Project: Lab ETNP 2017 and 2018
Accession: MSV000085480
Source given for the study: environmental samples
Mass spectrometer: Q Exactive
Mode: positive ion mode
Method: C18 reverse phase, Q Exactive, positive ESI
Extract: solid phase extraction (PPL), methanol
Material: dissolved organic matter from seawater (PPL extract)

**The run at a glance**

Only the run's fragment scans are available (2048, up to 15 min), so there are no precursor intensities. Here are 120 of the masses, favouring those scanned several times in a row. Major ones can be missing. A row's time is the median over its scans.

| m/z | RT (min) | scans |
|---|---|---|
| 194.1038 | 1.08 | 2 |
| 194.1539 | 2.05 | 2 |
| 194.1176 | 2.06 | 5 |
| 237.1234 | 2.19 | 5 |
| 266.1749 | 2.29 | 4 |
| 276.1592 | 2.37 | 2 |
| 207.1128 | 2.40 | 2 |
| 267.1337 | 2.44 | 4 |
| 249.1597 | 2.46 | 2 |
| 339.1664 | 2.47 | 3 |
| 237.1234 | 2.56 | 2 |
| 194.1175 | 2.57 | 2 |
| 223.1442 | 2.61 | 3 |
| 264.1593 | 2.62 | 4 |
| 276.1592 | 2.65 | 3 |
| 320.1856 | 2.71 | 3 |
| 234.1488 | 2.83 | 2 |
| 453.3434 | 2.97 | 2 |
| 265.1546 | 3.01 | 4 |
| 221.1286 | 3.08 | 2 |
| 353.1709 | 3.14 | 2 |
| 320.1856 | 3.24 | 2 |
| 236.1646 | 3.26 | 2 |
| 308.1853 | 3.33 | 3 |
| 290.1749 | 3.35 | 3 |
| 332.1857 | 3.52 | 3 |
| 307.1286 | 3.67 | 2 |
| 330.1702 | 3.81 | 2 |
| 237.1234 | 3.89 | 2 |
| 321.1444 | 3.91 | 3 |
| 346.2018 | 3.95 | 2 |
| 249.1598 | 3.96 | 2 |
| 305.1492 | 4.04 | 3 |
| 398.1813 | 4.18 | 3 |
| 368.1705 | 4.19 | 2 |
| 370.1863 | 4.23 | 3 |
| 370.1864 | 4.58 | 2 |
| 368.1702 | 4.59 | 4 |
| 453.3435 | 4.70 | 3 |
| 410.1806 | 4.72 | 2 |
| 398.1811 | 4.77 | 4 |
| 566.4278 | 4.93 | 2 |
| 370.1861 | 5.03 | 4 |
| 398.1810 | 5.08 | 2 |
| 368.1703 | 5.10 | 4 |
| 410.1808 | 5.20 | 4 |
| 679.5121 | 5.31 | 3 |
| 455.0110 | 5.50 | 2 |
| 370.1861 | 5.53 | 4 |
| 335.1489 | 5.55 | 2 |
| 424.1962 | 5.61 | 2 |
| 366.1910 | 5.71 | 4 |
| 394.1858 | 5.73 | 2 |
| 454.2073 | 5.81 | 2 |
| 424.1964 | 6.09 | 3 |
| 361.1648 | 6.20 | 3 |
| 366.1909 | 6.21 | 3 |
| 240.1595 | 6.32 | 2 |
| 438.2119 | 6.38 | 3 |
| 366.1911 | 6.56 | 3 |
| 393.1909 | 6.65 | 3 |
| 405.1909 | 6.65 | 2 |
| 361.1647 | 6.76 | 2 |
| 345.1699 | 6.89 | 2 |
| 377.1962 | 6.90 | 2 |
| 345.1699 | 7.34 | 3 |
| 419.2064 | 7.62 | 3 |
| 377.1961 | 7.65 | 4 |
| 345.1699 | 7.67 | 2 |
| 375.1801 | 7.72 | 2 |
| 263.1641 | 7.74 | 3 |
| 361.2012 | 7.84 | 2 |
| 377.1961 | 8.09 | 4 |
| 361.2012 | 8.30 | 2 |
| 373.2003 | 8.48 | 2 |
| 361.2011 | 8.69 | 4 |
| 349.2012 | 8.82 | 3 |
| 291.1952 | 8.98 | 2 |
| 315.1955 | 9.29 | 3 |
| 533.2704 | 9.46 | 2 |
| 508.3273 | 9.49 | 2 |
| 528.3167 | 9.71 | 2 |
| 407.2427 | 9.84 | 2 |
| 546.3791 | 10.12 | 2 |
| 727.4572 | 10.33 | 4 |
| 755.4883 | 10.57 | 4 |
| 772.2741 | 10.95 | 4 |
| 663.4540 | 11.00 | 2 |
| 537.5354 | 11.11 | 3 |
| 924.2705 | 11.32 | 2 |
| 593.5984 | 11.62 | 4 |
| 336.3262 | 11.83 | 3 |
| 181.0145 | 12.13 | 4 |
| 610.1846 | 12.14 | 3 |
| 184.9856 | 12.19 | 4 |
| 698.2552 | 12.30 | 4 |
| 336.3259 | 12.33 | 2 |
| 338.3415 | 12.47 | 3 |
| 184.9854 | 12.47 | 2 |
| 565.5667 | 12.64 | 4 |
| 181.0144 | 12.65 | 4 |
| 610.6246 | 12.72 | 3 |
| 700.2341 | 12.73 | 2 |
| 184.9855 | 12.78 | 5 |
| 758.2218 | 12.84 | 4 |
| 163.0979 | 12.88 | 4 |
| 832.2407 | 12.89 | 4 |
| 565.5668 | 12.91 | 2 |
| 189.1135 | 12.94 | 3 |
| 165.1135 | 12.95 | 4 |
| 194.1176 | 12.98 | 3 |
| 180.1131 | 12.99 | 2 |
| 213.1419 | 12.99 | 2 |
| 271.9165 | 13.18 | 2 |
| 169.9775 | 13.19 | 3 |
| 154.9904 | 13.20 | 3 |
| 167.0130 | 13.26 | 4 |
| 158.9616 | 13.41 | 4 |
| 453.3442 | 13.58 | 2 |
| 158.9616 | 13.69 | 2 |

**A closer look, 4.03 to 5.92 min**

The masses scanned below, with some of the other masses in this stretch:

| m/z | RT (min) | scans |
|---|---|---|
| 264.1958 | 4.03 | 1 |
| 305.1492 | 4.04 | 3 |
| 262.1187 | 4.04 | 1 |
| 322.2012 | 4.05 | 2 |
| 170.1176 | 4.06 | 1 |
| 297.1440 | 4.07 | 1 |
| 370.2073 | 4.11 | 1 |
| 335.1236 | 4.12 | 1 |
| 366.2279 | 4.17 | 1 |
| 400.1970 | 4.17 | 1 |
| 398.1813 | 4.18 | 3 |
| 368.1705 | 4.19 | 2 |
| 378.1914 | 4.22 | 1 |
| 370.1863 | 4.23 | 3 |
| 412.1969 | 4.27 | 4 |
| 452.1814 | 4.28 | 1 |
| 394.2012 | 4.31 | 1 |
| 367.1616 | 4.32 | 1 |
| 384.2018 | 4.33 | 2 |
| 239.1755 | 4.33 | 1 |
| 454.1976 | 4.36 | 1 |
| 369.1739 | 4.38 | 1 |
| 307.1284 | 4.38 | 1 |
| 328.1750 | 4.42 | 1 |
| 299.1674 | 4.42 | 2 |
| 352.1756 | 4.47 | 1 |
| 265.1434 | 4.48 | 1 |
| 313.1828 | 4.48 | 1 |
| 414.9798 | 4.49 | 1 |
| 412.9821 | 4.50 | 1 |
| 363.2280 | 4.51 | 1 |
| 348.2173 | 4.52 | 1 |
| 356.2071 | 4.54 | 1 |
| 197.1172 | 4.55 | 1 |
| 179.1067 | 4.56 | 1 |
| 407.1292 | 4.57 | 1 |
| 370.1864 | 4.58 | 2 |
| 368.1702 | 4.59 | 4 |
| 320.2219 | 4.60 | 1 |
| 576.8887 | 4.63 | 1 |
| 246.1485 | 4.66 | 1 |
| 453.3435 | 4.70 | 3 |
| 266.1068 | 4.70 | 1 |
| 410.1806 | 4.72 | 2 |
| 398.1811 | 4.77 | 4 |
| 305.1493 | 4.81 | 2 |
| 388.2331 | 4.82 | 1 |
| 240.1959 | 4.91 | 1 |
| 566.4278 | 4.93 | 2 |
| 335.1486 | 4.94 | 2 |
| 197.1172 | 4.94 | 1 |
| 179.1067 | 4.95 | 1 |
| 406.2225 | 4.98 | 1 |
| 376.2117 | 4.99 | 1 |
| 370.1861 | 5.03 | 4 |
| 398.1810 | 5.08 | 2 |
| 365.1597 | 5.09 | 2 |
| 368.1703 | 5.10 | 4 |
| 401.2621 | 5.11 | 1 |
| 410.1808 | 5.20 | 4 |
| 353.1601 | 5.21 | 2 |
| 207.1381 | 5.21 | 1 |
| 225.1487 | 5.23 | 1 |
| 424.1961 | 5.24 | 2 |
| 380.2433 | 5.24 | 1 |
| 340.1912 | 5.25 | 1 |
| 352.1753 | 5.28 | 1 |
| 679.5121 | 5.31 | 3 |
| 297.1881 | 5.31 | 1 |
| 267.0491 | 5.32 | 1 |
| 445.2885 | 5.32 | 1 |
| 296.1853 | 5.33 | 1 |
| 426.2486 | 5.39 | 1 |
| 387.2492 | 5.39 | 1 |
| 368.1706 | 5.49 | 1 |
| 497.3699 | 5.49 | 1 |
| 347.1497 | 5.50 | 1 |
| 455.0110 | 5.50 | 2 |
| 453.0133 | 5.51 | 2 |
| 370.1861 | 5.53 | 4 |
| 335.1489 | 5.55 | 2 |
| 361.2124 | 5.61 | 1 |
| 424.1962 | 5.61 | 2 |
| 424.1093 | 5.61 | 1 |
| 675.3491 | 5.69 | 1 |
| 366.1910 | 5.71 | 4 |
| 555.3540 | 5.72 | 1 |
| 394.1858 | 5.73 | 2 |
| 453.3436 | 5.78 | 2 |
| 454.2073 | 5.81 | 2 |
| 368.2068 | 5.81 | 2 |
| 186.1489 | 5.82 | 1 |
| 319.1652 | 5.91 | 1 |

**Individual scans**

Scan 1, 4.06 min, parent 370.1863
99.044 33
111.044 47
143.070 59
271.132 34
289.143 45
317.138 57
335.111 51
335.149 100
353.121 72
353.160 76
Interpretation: Ion C18H28NO7+, likely [M+NH4]+ of C18H24O7; structure open.

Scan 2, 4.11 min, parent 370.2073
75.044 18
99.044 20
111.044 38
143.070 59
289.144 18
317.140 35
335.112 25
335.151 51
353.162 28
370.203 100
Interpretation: Low-mass fragments fit 143.070 C7H11O3+, 111.044 C6H7O2+, 99.044 C5H7O2+, 75.044 C3H7O2+. No formula scored well. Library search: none.

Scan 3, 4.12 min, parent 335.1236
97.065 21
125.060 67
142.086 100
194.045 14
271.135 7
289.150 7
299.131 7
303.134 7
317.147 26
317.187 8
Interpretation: Best ion formula, uncertain: C16H19N2O6+. A better scan would help confirm this.

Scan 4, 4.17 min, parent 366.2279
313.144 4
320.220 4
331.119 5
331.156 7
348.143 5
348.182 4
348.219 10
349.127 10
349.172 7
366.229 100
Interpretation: No formula scored well. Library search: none.

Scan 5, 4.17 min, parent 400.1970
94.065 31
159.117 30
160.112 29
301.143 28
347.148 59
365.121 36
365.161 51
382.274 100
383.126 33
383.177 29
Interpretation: Precursor loses H2O + NH3 to 365.161. Best ion formula, uncertain: C19H30NO8+. A better scan would help confirm this.

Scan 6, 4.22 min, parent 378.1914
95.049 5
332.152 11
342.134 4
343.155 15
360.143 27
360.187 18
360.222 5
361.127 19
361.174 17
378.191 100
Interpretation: Precursor loses H2O + NH3 to 343.155. Best ion formula, uncertain: C20H28NO6+. This ion alone may not settle the call.

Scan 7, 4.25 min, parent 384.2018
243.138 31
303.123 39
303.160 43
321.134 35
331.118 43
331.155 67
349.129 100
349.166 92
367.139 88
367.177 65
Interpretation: Assigned product ions: 331.155 C19H23O5+, 321.134 C17H21O6+, 303.160 C18H23O4+, 303.123 C17H19O5+, 243.138 C16H19O2+. Ion C19H30NO7+, likely [M+NH4]+ of C19H26O7; structure open.

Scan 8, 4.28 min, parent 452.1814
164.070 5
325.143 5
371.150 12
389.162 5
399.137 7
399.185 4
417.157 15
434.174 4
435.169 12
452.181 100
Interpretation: No formula scored well. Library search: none.

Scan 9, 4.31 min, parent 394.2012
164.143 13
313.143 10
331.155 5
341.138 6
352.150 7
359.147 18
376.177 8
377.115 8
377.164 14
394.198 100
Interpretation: Low-mass fragments fit 164.143 C11H18N+. No formula scored well. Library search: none.

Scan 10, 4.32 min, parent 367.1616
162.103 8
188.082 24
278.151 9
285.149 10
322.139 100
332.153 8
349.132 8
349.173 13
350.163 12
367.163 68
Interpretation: Precursor loses CH3NO to 322.139. Best ion formula, uncertain: C16H23N4O6+. A better scan would help confirm this.

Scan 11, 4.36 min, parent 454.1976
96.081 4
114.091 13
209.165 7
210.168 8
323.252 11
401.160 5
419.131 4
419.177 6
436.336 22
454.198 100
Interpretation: Low-mass fragments fit 114.091 C6H12NO+, 96.081 C6H10N+. No formula scored well. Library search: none.

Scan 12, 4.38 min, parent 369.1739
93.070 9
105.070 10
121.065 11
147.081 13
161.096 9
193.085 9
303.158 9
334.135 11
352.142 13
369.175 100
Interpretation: Low-mass fragments fit 161.096 C11H13O+, 121.065 C8H9O+, 105.070 C8H9+, 93.070 C7H9+. No formula scored well. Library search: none.

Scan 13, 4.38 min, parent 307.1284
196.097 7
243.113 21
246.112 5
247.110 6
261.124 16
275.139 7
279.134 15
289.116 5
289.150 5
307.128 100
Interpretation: Precursor loses CO to 279.134, CH2O2 to 261.124, CH2O2 + H2O to 243.113. Best ion formula, uncertain: C15H19N2O5+. A better scan would help confirm this.

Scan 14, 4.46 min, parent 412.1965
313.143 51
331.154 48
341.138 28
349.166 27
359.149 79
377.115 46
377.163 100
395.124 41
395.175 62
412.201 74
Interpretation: No formula scored well. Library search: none.

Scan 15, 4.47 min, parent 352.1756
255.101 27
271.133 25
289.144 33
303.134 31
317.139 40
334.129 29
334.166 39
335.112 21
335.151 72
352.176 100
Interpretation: Precursor loses H2O + NH3 to 317.139. Peaks explained: 317.139 C18H21O5+, 289.144 C17H21O4+, 255.101 C16H15O3+. Ion C18H26NO6+, likely [M+NH4]+ of C18H22O6; structure open.

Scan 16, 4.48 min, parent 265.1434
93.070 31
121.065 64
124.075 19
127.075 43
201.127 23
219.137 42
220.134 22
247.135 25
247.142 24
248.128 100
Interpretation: Precursor loses CH2O2 to 219.137, CH2O2 + H2O to 201.127. Low-mass fragments fit 127.075 C7H11O2+, 121.065 C8H9O+, 93.070 C7H9+. No formula scored well. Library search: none.

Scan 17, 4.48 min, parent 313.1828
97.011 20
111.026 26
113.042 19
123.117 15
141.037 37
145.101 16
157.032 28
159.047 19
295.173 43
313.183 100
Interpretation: Precursor loses H2O to 295.173. Peaks explained: 295.173 C17H27O2S+, 157.032 C7H9O2S+, 141.037 C7H9OS+, 113.042 C6H9S+, 111.026 C6H7S+, 97.011 C5H5S+. Best ion formula, uncertain: C17H29O3S+.

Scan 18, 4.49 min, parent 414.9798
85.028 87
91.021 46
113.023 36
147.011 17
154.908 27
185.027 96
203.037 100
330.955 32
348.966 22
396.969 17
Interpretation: Precursor loses H2O to 396.969. Low-mass fragments fit 113.023 C5H5O3+, 85.028 C4H5O2+. Formula candidates: C17H13Cl2O6S+ 0.08. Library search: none.

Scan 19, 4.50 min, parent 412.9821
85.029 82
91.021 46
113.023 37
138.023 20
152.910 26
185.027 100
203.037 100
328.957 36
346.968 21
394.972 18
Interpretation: Reads as metal adduct ion.

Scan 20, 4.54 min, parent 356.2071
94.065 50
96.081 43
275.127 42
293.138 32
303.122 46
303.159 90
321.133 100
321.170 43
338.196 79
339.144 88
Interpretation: Precursor loses H2O to 338.196, H2O + NH3 to 321.170. Peaks explained: 338.196 C18H28NO5+, 321.170 C18H25O5+, 303.159 C18H23O4+, 275.127 C16H19O4+. Composition C18H30NO6+; not identified further.

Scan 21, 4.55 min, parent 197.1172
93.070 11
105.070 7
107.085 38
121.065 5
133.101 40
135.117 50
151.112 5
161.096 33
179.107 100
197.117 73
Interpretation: The precursor loses H2O (water) to 179.107, H4O2 (two waters) to 161.096. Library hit: Loliolide; C11H16O3; [M+H]+; CC1(C)CC(O)CC2(C)OC(=O)C=C12.

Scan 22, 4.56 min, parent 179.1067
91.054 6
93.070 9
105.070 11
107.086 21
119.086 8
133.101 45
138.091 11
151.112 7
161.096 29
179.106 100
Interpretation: Elutes with scan 21, and the two masses fit one molecule, C11H16O3, as [M+H]+ there and [M+H-H2O]+ here. The ion is then C11H15O2+.
Possible structures (probability): Loliolide, CC1(C)CC(O)CC2(C)OC(=O)C=C12 as [M+H-H2O]+: 0.19 | 4a,7-dimethyl-6,8a-dihydro-5H-chromen-2-one, CC1=CC2OC(=O)C=CC2(C)CC1 as [M+H]+: 0.04 | something else: 0.77

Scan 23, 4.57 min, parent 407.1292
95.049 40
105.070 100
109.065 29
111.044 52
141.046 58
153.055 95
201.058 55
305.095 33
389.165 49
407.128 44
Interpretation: Probably not a sample metabolite as such: calcium adduct ion, CaC15H29NO7S+.

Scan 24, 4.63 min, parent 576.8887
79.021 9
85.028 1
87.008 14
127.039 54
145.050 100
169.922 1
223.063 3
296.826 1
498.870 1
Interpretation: Low-mass fragments fit 145.050 C6H9O4+, 127.039 C6H7O3+, 87.008 C3H3O3+. No formula scored well. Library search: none.

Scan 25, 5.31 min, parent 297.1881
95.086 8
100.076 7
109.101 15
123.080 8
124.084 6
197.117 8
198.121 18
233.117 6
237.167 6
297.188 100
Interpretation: Precursor loses C2H4O2 to 237.167. Best ion formula, uncertain: C16H26NO4+. What was isolated is the M+1 isotope of that ion.

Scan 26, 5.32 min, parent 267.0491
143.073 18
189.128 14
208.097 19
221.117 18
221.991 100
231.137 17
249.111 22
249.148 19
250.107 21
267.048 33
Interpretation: Precursor loses C2H7N to 221.991. Ion C12H16BrN2+, likely [M+H]+ of C12H15BrN2; structure open. Some main peaks are unassigned, so the spectrum may be mixed.

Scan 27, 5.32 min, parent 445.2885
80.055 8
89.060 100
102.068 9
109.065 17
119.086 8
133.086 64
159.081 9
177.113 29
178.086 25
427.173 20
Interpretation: Low-mass fragments fit 133.086 C6H13O3+, 119.086 C9H11+, 109.065 C7H9O+, 89.060 C4H9O2+. Often a marker: 133.086 (polyethylene glycol unit), 89.060 (polyethylene glycol unit); isomers are possible. No formula scored well. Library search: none.

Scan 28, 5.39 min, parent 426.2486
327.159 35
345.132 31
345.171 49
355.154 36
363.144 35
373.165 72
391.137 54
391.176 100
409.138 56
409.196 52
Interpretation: Assigned ions: 345.171 C20H25O5+, 327.159 C20H23O4+. Ion C22H36NO7+, likely [M+NH4]+ of C22H32O7; structure open. Some main peaks are unassigned, so the spectrum may be mixed.

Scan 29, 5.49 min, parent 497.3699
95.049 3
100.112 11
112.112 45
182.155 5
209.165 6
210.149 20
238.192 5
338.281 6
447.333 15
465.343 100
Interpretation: Precursor loses CH4O to 465.343. Best ion formula, uncertain: C26H49N4O5+.

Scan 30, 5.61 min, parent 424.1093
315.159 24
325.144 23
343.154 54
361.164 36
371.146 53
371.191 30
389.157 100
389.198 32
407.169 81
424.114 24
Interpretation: No formula scored well. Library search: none.

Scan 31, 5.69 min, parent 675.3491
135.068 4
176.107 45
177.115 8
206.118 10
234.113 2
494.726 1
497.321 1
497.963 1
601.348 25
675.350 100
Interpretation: Precursor loses C2H2O3 to 601.348. Formula candidates: C35H51N2O11+ 0.19. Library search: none.

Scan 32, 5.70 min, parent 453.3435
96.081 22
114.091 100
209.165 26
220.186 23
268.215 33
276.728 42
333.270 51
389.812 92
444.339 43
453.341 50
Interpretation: Fragments: 209.165 C12H21N2O+, 114.091 C6H12NO+. Ion C24H45N4O4+, likely [M+H]+ of C24H44N4O4; structure open.

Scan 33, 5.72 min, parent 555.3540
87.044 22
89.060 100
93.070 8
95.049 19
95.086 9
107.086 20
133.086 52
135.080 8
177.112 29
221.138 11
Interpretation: Low-mass fragments fit 133.086 C6H13O3+, 107.086 C8H11+, 95.049 C6H7O+, 89.060 C4H9O2+, 87.044 C4H7O2+. Often a marker: 133.086 (polyethylene glycol unit), 89.060 (polyethylene glycol unit); isomers are possible. Formula candidates: C30H51O9+ 0.19. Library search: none.

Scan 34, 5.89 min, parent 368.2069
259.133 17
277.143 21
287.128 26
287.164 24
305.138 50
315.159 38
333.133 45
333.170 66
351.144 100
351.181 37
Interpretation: Precursor loses NH3 to 351.181, H2O + NH3 to 333.170, C3H9NO2 to 277.143. Assigned product ions: 333.170 C19H25O5+, 315.159 C19H23O4+, 305.138 C17H21O5+. Ion C19H30NO6+, likely [M+NH4]+ of C19H26O6; structure open.

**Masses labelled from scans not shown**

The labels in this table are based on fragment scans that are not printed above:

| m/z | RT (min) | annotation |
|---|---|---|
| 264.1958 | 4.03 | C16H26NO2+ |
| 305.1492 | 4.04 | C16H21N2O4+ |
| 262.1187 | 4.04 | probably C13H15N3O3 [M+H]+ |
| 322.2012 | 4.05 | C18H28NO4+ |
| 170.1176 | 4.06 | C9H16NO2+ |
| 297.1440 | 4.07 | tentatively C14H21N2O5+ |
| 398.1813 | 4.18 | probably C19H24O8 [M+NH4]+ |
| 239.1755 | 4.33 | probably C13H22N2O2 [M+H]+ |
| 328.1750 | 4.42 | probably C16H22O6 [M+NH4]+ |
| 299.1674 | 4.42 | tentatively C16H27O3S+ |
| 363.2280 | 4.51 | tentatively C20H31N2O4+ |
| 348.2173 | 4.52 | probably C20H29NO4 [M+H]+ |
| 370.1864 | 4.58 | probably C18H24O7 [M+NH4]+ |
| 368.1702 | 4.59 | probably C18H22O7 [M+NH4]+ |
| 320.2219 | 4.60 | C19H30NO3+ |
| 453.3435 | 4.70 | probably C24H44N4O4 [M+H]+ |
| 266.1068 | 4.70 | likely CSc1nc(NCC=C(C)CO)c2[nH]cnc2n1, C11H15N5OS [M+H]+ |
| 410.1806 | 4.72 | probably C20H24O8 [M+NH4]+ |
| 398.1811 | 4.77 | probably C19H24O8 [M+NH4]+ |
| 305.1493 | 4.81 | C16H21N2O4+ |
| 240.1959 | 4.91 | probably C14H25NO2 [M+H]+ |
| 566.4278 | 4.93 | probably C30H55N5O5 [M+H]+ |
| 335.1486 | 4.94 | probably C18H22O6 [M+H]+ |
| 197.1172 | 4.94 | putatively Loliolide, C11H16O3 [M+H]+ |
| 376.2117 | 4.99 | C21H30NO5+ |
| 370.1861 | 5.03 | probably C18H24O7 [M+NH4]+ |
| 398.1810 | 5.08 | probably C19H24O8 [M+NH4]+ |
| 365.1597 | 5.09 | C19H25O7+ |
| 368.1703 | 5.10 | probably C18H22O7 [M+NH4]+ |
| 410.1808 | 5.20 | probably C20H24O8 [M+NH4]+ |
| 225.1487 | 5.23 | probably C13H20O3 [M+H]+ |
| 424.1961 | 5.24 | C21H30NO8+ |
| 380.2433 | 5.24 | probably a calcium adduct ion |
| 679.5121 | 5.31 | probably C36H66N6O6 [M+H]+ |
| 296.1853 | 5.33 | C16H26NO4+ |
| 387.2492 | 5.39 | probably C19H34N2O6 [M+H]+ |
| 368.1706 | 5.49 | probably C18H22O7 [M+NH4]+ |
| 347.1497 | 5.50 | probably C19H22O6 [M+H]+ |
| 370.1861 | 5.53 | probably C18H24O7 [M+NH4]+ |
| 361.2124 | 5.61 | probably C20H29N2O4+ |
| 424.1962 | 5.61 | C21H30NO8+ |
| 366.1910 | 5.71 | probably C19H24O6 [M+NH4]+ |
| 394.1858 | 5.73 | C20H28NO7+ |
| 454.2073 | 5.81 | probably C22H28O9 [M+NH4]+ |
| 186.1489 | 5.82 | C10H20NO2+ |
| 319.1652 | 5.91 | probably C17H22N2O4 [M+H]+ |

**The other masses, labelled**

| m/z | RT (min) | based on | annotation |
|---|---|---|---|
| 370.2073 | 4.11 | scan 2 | unknown |
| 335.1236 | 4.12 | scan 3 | tentatively C16H19N2O6+ |
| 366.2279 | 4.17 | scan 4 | unknown |
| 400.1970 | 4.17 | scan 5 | tentatively C19H30NO8+ |
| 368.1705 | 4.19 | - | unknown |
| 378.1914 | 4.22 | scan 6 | tentatively C20H28NO6+ |
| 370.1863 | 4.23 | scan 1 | probably C18H24O7 [M+NH4]+ |
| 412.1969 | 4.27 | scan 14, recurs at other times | unknown (perhaps background, or a peak's tail) |
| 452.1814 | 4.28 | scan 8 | unknown |
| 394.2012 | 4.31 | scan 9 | unknown |
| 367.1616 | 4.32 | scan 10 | tentatively C16H23N4O6+ |
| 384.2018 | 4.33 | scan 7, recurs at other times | probably C19H26O7 [M+NH4]+ (perhaps background, or a peak's tail) |
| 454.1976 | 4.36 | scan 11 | unknown |
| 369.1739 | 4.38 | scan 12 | unknown |
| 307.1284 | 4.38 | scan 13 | tentatively C15H19N2O5+ |
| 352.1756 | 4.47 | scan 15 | probably C18H22O6 [M+NH4]+ |
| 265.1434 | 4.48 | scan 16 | unknown |
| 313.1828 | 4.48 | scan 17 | tentatively C17H29O3S+ |
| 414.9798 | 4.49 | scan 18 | unknown |
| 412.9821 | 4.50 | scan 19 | probably a metal adduct ion |
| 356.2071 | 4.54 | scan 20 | C18H30NO6+ |
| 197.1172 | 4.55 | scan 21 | putatively Loliolide, C11H16O3 [M+H]+ |
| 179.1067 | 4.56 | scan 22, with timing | probably [M+H-H2O]+ of the molecule that gives 197.1172 (putatively Loliolide) |
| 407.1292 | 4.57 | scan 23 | probably a calcium adduct ion |
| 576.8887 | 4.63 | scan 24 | unknown |
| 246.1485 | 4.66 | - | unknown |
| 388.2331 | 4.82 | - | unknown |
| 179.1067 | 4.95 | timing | probably [M+H-H2O]+ of the molecule that gives 197.1172 (putatively Loliolide) |
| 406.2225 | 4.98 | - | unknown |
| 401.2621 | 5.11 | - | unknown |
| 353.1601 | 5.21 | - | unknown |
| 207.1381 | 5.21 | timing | probably [M+H-H2O]+ of the molecule that gives 225.1487 (C13H20O3) |
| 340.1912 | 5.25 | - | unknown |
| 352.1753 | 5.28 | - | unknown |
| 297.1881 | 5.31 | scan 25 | perhaps an isotope peak of C16H26NO4+ |
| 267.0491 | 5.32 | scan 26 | probably C12H15BrN2 [M+H]+ (the spectrum may be mixed) |
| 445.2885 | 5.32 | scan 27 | unknown |
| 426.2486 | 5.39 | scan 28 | probably C22H32O7 [M+NH4]+ (the spectrum may be mixed) |
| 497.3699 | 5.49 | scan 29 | tentatively C26H49N4O5+ |
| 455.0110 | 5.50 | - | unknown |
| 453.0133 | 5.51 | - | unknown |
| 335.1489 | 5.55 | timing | probably [M+H-H2O]+ of the molecule that gives 370.1861 (C18H24O7) |
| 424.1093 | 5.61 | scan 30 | unknown |
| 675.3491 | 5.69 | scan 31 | unknown |
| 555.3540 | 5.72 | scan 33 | unknown |
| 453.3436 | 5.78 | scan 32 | probably C24H44N4O4 [M+H]+ |
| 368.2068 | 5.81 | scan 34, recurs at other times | probably C19H26O6 [M+NH4]+ (perhaps background, or a peak's tail) |

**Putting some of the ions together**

- At 4.55 min, 2 masses probably come from one molecule, putatively Loliolide (C11H16O3): 197.1172 [M+H]+ and 179.1067 [M+H-H2O]+.
- At 4.94 min, 2 masses probably come from one molecule, putatively Loliolide (C11H16O3): 197.1172 [M+H]+ and 179.1067 [M+H-H2O]+.
- At 5.23 min, 2 masses probably come from one molecule, C13H20O3: 225.1487 [M+H]+ and 207.1381 [M+H-H2O]+.
- At 5.53 min, 2 masses probably come from one molecule, C18H24O7: 370.1861 [M+NH4]+ and 335.1489 [M+H-H2O]+.